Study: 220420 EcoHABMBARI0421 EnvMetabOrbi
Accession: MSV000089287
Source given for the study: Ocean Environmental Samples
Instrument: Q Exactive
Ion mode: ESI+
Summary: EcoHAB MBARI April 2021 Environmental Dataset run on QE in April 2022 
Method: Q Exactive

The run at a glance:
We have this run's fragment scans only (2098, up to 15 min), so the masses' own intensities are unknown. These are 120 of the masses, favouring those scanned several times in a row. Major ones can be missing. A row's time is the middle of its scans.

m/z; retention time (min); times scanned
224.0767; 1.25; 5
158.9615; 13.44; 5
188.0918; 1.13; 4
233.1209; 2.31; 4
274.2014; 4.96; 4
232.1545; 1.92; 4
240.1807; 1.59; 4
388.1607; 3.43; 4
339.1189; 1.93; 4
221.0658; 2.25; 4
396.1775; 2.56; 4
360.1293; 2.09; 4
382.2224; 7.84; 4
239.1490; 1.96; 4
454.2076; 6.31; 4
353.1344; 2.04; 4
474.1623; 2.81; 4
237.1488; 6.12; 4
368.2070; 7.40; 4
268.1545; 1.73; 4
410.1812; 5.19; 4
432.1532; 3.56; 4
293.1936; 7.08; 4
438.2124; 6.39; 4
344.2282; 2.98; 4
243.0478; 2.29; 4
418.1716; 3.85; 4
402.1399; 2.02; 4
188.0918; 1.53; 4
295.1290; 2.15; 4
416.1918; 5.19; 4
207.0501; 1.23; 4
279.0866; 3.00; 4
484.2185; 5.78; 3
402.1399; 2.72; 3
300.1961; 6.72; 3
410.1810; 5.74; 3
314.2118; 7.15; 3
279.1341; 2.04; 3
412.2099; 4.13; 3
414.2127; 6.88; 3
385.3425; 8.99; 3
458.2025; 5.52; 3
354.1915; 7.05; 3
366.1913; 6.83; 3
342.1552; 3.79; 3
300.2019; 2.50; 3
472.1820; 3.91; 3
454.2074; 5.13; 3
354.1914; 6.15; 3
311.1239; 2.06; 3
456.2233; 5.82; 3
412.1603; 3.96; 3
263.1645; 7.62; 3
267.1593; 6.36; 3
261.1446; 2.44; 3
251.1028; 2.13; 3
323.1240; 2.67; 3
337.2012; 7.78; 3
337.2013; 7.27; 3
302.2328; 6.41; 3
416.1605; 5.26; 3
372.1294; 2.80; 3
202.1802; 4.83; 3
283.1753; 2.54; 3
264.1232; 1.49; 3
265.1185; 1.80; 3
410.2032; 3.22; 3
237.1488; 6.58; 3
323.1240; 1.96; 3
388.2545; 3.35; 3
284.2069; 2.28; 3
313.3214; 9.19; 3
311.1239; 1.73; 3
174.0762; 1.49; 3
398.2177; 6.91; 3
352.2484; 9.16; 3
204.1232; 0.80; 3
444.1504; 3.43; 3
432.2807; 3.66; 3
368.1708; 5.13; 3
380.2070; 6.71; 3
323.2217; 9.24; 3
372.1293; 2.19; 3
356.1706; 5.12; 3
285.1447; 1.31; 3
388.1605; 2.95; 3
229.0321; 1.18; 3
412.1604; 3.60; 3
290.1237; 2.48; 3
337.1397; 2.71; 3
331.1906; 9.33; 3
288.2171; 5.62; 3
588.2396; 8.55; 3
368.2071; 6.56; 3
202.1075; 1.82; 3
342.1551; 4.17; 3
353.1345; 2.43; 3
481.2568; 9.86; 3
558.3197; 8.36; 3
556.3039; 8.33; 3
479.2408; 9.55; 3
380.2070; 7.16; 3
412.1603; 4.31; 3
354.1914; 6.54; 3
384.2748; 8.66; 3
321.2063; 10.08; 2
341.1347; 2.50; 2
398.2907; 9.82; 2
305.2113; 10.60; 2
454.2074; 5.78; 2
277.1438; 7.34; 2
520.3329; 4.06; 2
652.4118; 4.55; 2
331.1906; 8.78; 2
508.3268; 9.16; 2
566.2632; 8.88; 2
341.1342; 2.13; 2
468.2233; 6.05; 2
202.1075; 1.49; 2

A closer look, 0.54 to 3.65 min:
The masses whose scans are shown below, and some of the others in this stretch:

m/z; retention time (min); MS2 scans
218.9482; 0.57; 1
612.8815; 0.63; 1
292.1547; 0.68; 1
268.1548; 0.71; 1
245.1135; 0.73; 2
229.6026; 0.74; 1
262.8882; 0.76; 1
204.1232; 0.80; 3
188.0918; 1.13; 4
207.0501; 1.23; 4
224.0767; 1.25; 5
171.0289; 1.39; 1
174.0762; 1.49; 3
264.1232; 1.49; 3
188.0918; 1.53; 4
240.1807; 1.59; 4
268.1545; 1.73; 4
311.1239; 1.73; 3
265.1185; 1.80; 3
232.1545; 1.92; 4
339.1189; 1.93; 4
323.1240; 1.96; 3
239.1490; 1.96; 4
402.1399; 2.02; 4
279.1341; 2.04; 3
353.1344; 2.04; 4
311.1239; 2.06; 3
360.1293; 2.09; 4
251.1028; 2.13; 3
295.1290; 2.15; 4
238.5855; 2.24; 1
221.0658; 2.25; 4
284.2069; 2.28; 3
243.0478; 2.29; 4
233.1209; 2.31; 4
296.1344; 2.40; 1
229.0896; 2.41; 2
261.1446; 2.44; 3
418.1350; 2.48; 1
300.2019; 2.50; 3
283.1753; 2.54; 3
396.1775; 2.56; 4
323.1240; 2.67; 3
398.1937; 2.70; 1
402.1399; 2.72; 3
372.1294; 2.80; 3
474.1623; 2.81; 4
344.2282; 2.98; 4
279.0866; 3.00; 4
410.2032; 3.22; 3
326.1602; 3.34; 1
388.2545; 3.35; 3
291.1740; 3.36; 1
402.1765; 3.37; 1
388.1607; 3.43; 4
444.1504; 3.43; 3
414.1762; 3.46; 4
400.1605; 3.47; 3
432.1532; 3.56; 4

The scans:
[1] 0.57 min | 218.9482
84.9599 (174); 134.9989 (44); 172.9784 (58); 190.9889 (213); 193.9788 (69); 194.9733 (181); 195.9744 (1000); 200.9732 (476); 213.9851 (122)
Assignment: Likely inorganic or metal-containing ion. Confidence 0.80.

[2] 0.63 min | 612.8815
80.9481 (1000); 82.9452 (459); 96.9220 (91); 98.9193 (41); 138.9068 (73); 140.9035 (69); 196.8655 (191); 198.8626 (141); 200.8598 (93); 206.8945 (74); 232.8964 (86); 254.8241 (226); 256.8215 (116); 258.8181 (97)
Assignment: Likely inorganic or metal-containing ion. Confidence 0.80.

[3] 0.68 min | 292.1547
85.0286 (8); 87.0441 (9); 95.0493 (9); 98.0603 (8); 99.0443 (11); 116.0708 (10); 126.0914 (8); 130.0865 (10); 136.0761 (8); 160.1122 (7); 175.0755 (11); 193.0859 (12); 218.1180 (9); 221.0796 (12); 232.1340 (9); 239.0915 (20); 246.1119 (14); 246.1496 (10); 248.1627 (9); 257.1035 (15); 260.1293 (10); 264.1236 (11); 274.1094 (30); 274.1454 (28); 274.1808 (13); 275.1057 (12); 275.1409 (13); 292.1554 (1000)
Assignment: Best ion formula, uncertain: C16H22NO4+. Confidence 0.85.
Chance of each structure for C16H21NO4 [M+H]+: 0.29 4-cyano-4-(3,4-dimethoxyphenyl)-5-methylhexanoic acid, COc1ccc(C(C#N)(CCC(=O)O)C(C)C)cc1OC | 0.04 CCN(CC)c1ccc2c(c1)OC(=O)C(CC(=O)O)C2C | 0.67 other
Annotated peaks: 292.1554 = precursor | 264.1236 = C14H18NO4+ loss of C2H4 | 260.1293 = C15H18NO3+ loss of CH4O | 246.1496 = C15H20NO2+ loss of CH2O2 | 246.1119 = C14H16NO3+ loss of C2H6O | 232.1340 = C14H18NO2+ loss of C2H4O2 | 218.1180 = C13H16NO2+ loss of C3H6O2 | 193.0859 = C11H13O3+ loss of C5H9NO | 175.0755 = C11H11O2+ loss of C5H11NO2 | 160.1122 = C11H14N+ loss of C5H8O4 | 136.0761 = C8H10NO+ loss of C8H12O3 | 130.0865 = C6H12NO2+ loss of C10H10O2 | 126.0914 = C7H12NO+ loss of C9H10O3 | 116.0708 = C5H10NO2+ loss of C11H12O2 | 99.0443 = C5H7O2+ loss of C11H15NO2 | 98.0603 = C5H8NO+ loss of C11H14O3 | 95.0493 = C6H7O+ loss of C10H15NO3 | 87.0441 = C4H7O2+ | 85.0286 = C4H5O2+

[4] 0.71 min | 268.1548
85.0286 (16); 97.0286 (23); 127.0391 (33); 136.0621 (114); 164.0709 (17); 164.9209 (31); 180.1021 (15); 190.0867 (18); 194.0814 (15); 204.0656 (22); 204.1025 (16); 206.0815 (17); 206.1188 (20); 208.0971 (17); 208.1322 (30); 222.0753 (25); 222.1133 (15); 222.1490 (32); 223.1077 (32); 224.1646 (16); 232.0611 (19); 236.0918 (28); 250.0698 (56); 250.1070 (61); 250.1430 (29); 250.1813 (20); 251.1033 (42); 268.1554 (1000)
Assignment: Best ion formula, uncertain: C14H22NO4+. The call may need more than this one scan.

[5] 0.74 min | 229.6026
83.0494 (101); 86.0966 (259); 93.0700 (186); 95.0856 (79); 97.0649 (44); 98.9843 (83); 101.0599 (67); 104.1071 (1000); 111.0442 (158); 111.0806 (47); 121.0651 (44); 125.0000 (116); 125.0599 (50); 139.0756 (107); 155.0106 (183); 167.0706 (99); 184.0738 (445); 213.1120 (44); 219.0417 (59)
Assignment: No confident formula. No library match.

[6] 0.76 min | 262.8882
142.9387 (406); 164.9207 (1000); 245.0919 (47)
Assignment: Likely inorganic or metal-containing ion. Confidence 0.80.

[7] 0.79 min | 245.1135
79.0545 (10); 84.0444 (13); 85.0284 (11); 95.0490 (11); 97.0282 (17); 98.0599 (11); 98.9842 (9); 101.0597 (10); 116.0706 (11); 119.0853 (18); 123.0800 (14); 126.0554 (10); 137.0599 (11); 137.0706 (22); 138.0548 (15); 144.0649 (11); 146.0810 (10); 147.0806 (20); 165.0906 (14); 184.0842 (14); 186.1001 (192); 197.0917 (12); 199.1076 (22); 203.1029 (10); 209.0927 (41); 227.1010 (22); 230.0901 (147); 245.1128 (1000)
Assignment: Likely Palythine, COC1=C(NCC(=O)O)CC(O)(CO)CC1=N (C10H16N2O5, [M+H]+). Confidence 0.74.
Chance of each structure for C10H16N2O5 [M+H]+: 0.74 Palythine, COC1=C(NCC(=O)O)CC(O)(CO)CC1=N | 0.26 other
Annotated peaks: 245.1128 = precursor | 230.0901 = C9H14N2O5+• | 209.0927 = C10H13N2O3+ loss of 2 H2O | 203.1029 = C8H15N2O4+ loss of C2H2O | 199.1076 = C9H15N2O3+ loss of CH2O2 | 197.0917 = C9H13N2O3+ loss of CH4O2 | 146.0810 = C6H12NO3+ loss of C4H5NO2 | 144.0649 = C6H10NO3+ loss of C4H7NO2 | 138.0548 = C7H8NO2+ loss of C3H9NO3 | 137.0706 = C7H9N2O+ loss of C3H8O4 | 137.0599 = C8H9O2+ loss of C2H8N2O3 | 126.0554 = C6H8NO2+ loss of C4H9NO3 | 123.0800 = C8H11O+ loss of C2H6N2O4 | 119.0853 = C9H11+ loss of CH6N2O5 | 116.0706 = C5H10NO2+ loss of C5H7NO3 | 101.0597 = C5H9O2+ loss of C5H8N2O3 | 98.0599 = C5H8NO+ loss of C5H9NO4 | 97.0282 = C5H5O2+ loss of C5H12N2O3 | 95.0490 = C6H7O+ loss of C4H10N2O4 | 85.0284 = C4H5O2+ loss of C6H12N2O3 | 84.0444 = C4H6NO+ loss of C6H11NO4 | 79.0545 = C6H7+ loss of C4H10N2O5

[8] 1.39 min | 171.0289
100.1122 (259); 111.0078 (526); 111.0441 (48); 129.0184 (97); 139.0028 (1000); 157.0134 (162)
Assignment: C7H7O5+; most likely C7H6O5 as [M+H]+. No structure assigned. Confidence 0.73.
Chance of each structure: 0.05 methyl 2-(2,5-dioxofuran-3-yl)acetate, COC(=O)CC1=CC(=O)OC1=O as [M+H]+ | 0.04 2-hydroxy-2-(2-methoxy-2-oxoethyl)butanedioic acid, COC(=O)CC(O)(CC(=O)O)C(=O)O as [M+H-2H2O]+ | 0.04 methyl (2E)-2-(4-hydroxy-5-oxofuran-2-ylidene)acetate, COC(=O)C=C1C=C(O)C(=O)O1 as [M+H]+ | 0.87 other
Annotated peaks: 157.0134 = C6H5O5+ loss of CH2 | 129.0184 = C5H5O4+ loss of C2H2O | 111.0078 = C5H3O3+ loss of C2H4O2

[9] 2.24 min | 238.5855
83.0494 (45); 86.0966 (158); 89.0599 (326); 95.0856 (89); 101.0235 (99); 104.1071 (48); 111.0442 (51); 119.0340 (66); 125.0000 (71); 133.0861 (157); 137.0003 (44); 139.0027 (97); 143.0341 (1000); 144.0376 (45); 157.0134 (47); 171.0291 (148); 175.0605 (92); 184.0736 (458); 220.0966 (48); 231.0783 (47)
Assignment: No confident formula. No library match.

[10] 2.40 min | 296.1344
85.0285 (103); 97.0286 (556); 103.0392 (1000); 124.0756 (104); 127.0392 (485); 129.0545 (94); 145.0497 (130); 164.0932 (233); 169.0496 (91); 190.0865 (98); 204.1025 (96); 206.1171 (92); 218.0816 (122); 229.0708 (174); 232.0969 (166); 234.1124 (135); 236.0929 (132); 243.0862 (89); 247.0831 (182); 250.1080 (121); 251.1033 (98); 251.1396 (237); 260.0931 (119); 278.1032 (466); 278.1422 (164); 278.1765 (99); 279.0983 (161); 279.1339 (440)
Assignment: The ion is C11H22NO8+. This scan alone may not settle the call.

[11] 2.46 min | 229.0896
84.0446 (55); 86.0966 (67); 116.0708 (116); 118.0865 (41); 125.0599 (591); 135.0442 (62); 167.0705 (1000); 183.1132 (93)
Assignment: Best ion formula, uncertain: C11H17O3S+. The call may need more than this one scan. Confidence 0.74.
Annotated peaks: 167.0705 = C9H11O3+ loss of C2H6S | 135.0442 = C8H7O2+ | 125.0599 = C7H9O2+ loss of C4H8OS

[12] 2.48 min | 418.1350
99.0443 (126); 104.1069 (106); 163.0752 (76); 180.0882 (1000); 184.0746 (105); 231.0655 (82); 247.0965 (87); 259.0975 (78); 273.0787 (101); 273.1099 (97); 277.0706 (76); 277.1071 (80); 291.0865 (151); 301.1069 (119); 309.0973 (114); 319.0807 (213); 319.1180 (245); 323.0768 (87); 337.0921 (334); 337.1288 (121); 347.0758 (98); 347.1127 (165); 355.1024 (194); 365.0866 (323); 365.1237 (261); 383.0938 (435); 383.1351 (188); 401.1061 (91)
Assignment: Best ion formula, uncertain: C17H24NO11+.

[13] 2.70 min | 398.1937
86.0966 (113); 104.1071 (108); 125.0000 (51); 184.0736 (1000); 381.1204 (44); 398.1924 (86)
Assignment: C16H33NO8P+; most likely C16H32NO8P as [M+H]+. No structure assigned. Confidence 0.79. Likely class: Glycerophospholipids.
Chance of each structure for C16H32NO8P [M+H]+: 0.16 CCCC(=O)OCC(COP(=O)([O-])OCC[N+](C)(C)C)OC(=O)CCC | 0.07 CCCCCC(=O)OCC(COP(=O)([O-])OCC[N+](C)(C)C)OC(C)=O | 0.77 other
Annotated peaks: 398.1924 = precursor | 184.0736 = C5H15NO4P+ | 125.0000 = C2H6O4P+ | 104.1071 = C5H14NO+ | 86.0966 = C5H12N+

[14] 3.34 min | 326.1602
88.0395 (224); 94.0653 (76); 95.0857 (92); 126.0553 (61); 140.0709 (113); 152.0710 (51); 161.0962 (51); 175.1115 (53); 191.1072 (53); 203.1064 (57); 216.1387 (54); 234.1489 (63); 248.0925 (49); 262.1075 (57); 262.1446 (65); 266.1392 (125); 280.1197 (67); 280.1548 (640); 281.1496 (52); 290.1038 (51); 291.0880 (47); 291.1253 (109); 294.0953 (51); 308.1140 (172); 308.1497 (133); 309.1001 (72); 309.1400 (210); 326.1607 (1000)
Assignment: C16H24NO6+; most likely C16H23NO6 as [M+H]+. No structure assigned. Confidence 0.94.
Annotated peaks: 326.1607 = precursor | 308.1497 = C16H22NO5+ loss of H2O | 280.1548 = C15H22NO4+ loss of CH2O2 | 266.1392 = C14H20NO4+ loss of C2H4O2 | 262.1446 = C15H20NO3+ loss of CH2O2 + H2O | 262.1075 = C14H16NO4+ | 248.0925 = C13H14NO4+ | 234.1489 = C14H20NO2+ loss of C2H4O4 | 216.1387 = C14H18NO+ loss of C2H6O5 | 203.1064 = C13H15O2+ loss of C3H9NO4 | 191.1072 = C12H15O2+ loss of C4H9NO4 | 175.1115 = C12H15O+ loss of C4H9NO5 | 161.0962 = C11H13O+ loss of C5H11NO5 | 152.0710 = C8H10NO2+ loss of C8H14O4 | 140.0709 = C7H10NO2+ loss of C9H14O4 | 126.0553 = C6H8NO2+ | 95.0857 = C7H11+ | 94.0653 = C6H8N+ | 88.0395 = C3H6NO2+

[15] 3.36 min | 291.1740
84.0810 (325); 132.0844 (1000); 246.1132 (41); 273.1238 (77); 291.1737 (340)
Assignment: C13H27N2O3S+; most likely C13H26N2O3S as [M+H]+. No structure assigned. Confidence 0.92. Likely class: Carboxylic acids and derivatives. This scan alone may not settle the call.
Annotated peaks: 291.1737 = precursor | 132.0844 = C6H14NS+ loss of C7H13NO3 | 84.0810 = C5H10N+

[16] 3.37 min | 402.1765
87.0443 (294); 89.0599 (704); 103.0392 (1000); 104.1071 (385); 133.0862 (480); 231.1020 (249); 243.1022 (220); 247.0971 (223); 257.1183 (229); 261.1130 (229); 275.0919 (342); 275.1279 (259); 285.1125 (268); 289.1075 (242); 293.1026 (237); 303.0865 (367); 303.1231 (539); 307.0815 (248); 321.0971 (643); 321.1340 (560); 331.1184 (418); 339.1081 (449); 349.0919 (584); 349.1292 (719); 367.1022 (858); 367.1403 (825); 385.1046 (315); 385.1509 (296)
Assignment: The ion is C18H28NO9+. Confidence 0.99.
Annotated peaks: 385.1509 = C18H25O9+ loss of NH3 | 367.1403 = C18H23O8+ loss of H2O + NH3 | 349.1292 = C18H21O7+ loss of 2 H2O + NH3 | 339.1081 = C16H19O8+ | 331.1184 = C18H19O6+ | 321.1340 = C17H21O6+ | 321.0971 = C16H17O7+ | 307.0815 = C15H15O7+ | 303.1231 = C17H19O5+ | 303.0865 = C16H15O6+ | 293.1026 = C15H17O6+ | 289.1075 = C16H17O5+ | 285.1125 = C17H17O4+ | 275.1279 = C16H19O4+ | 275.0919 = C15H15O5+ | 261.1130 = C15H17O4+ | 257.1183 = C16H17O3+ | 243.1022 = C15H15O3+ | 133.0862 = C6H13O3+ | 103.0392 = C4H7O3+ | 89.0599 = C4H9O2+ | 87.0443 = C4H7O2+

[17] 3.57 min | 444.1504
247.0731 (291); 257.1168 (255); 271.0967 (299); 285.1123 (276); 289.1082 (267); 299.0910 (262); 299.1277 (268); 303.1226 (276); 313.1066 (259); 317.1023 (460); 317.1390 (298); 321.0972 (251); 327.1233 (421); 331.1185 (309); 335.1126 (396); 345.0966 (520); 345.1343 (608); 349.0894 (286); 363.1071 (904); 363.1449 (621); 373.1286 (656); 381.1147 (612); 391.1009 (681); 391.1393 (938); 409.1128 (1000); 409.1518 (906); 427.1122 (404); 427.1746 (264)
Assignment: C19H26NO11+; most likely C19H22O11 as [M+NH4]+. No structure assigned. Confidence 0.96.
Annotated peaks: 409.1128 = C19H21O10+ loss of H2O + NH3 | 363.1071 = C18H19O8+ | 345.0966 = C18H17O7+ | 335.1126 = C17H19O7+ loss of C2H7NO4 | 331.1185 = C18H19O6+ | 321.0972 = C16H17O7+ loss of C3H9NO4 | 317.1390 = C18H21O5+ loss of CH5NO6 | 317.1023 = C17H17O6+ | 313.1066 = C18H17O5+ | 303.1226 = C17H19O5+ loss of C2H7NO6 | 299.1277 = C18H19O4+ | 299.0910 = C17H15O5+ | 289.1082 = C16H17O5+ loss of C3H9NO6 | 285.1123 = C17H17O4+ | 271.0967 = C16H15O4+ | 257.1168 = C16H17O3+ loss of C3H9NO8

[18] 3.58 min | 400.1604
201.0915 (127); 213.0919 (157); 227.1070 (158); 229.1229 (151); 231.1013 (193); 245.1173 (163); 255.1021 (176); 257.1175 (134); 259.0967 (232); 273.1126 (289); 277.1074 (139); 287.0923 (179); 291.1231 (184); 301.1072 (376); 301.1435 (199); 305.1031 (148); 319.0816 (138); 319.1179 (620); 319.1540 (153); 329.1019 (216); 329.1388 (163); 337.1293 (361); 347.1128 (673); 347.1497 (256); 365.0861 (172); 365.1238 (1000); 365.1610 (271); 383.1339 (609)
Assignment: C18H26NO9+; most likely C18H22O9 as [M+NH4]+. No structure assigned. Confidence 0.98.
Annotated peaks: 383.1339 = C18H23O9+ loss of NH3 | 365.1238 = C18H21O8+ loss of H2O + NH3 | 347.1128 = C18H19O7+ loss of 2 H2O + NH3 | 337.1293 = C17H21O7+ loss of CH5NO2 | 329.1019 = C18H17O6+ | 319.1179 = C17H19O6+ | 319.0816 = C16H15O7+ | 305.1031 = C16H17O6+ | 301.1072 = C17H17O5+ | 291.1231 = C16H19O5+ loss of C2H7NO4 | 287.0923 = C16H15O5+ | 277.1074 = C15H17O5+ loss of C3H9NO4 | 273.1126 = C16H17O4+ | 259.0967 = C15H15O4+ | 257.1175 = C16H17O3+ | 255.1021 = C16H15O3+ | 245.1173 = C15H17O3+ loss of C3H9NO6 | 231.1013 = C14H15O3+ loss of C4H11NO6 | 229.1229 = C15H17O2+ loss of C3H9NO7 | 227.1070 = C15H15O2+ | 213.0919 = C14H13O2+ | 201.0915 = C13H13O2+ loss of C5H13NO7

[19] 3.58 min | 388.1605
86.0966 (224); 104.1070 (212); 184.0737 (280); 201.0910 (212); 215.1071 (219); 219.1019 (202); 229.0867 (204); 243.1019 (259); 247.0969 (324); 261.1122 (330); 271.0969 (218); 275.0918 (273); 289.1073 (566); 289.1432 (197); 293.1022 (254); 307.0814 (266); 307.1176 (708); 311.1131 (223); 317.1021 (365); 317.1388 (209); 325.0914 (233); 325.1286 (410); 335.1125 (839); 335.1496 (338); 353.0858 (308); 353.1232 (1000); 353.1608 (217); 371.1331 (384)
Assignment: The ion is C17H26NO9+. Confidence 1.00. Likely class: Prenol lipids.
Annotated peaks: 371.1331 = C17H23O9+ loss of NH3 | 353.1232 = C17H21O8+ loss of H2O + NH3 | 335.1125 = C17H19O7+ loss of 2 H2O + NH3 | 325.1286 = C16H21O7+ loss of CH5NO2 | 325.0914 = C15H17O8+ | 317.1021 = C17H17O6+ | 311.1131 = C15H19O7+ loss of C2H7NO2 | 307.1176 = C16H19O6+ | 307.0814 = C15H15O7+ | 293.1022 = C15H17O6+ | 289.1073 = C16H17O5+ | 275.0918 = C15H15O5+ | 271.0969 = C16H15O4+ | 261.1122 = C15H17O4+ | 247.0969 = C14H15O4+ | 243.1019 = C15H15O3+ | 229.0867 = C14H13O3+ | 219.1019 = C13H15O3+ loss of C4H11NO6 | 215.1071 = C14H15O2+ | 201.0910 = C13H13O2+

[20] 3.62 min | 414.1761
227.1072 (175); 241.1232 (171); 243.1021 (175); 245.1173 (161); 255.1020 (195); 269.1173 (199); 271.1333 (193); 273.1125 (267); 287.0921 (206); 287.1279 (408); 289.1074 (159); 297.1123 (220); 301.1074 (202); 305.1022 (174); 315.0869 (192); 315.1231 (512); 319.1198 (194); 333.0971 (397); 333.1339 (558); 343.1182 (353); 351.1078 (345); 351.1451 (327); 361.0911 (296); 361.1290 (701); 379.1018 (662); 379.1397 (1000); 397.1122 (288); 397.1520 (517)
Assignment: C19H28NO9+; most likely C19H24O9 as [M+NH4]+. No structure assigned. Confidence 0.99.
Annotated peaks: 379.1397 = C19H23O8+ loss of H2O + NH3 | 361.1290 = C19H21O7+ loss of 2 H2O + NH3 | 351.1451 = C18H23O7+ loss of CH5NO2 | 351.1078 = C17H19O8+ | 343.1182 = C19H19O6+ | 333.1339 = C18H21O6+ | 333.0971 = C17H17O7+ | 315.1231 = C18H19O5+ | 315.0869 = C17H15O6+ | 305.1022 = C16H17O6+ | 301.1074 = C17H17O5+ | 297.1123 = C18H17O4+ | 289.1074 = C16H17O5+ | 287.1279 = C17H19O4+ | 287.0921 = C16H15O5+ | 273.1125 = C16H17O4+ | 271.1333 = C17H19O3+ | 269.1173 = C17H17O3+ | 255.1020 = C16H15O3+ | 245.1173 = C15H17O3+ loss of C4H11NO6 | 241.1232 = C16H17O2+ | 227.1072 = C15H15O2+

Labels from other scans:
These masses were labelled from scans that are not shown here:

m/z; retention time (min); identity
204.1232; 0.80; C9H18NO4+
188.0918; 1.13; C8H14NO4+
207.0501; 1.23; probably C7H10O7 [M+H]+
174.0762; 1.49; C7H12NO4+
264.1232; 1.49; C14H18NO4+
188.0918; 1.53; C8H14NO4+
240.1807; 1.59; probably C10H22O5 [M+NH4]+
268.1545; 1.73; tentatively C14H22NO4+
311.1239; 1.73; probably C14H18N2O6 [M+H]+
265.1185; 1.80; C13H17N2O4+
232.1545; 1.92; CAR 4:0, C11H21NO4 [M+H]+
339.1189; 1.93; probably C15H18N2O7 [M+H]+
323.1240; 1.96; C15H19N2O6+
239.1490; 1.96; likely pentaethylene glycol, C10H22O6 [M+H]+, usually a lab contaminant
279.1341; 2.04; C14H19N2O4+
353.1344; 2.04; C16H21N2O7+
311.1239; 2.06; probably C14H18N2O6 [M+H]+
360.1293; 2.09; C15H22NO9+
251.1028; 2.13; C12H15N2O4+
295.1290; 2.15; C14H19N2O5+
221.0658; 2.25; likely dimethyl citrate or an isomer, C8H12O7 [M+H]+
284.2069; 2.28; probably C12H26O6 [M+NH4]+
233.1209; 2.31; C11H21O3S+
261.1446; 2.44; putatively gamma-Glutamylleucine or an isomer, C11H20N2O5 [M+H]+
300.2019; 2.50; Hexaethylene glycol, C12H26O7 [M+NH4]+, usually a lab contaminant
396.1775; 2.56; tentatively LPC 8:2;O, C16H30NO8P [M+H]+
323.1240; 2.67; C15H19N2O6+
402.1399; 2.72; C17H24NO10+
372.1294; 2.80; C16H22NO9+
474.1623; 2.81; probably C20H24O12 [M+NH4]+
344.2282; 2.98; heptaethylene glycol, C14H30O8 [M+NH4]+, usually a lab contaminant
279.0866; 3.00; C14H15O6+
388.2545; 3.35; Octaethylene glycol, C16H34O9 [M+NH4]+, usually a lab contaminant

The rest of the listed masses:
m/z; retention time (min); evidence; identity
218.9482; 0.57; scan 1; probably an inorganic or metal-containing ion
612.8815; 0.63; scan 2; probably an inorganic or metal-containing ion
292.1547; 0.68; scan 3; tentatively C16H22NO4+
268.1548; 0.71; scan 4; tentatively C14H22NO4+
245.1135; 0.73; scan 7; likely Palythine, C10H16N2O5 [M+H]+
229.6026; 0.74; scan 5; unknown
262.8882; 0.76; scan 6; probably an inorganic or metal-containing ion
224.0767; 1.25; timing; probably [M+NH4]+ of the molecule that gives 207.0501 (C7H10O7)
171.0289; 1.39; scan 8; probably C7H6O5 [M+H]+
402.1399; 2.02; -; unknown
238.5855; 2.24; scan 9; unknown
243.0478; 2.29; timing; probably [M+Na]+ of the molecule that gives 221.0658 (likely dimethyl citrate or an isomer)
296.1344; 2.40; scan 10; probably C11H22NO8+
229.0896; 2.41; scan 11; tentatively C11H17O3S+
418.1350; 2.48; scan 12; tentatively C17H24NO11+
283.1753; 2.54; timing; probably [M+H]+ of the molecule that gives 300.2019 (Hexaethylene glycol), usually a lab contaminant
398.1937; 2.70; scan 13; probably C16H32NO8P [M+H]+
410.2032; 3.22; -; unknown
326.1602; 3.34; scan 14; probably C16H23NO6 [M+H]+
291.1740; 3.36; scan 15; probably C13H26N2O3S [M+H]+
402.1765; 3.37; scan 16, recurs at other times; C18H28NO9+ (perhaps background, or a peak's tail)
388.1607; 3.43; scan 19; C17H26NO9+
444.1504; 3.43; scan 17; probably C19H22O11 [M+NH4]+
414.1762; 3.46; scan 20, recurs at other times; probably C19H24O9 [M+NH4]+ (perhaps background, or a peak's tail)
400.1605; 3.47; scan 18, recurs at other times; probably C18H22O9 [M+NH4]+ (perhaps background, or a peak's tail)
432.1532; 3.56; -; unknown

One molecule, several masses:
- At 1.23 min, 2 masses probably come from one molecule, C7H10O7: 207.0501 [M+H]+ and 224.0767 [M+NH4]+.
- At 2.25 min, 2 masses probably come from one molecule, likely dimethyl citrate or an isomer (C8H12O7): 221.0658 [M+H]+ and 243.0478 [M+Na]+.
- At 2.50 min, 2 masses probably come from one molecule, Hexaethylene glycol (C12H26O7), usually a lab contaminant: 300.2019 [M+NH4]+ and 283.1753 [M+H]+.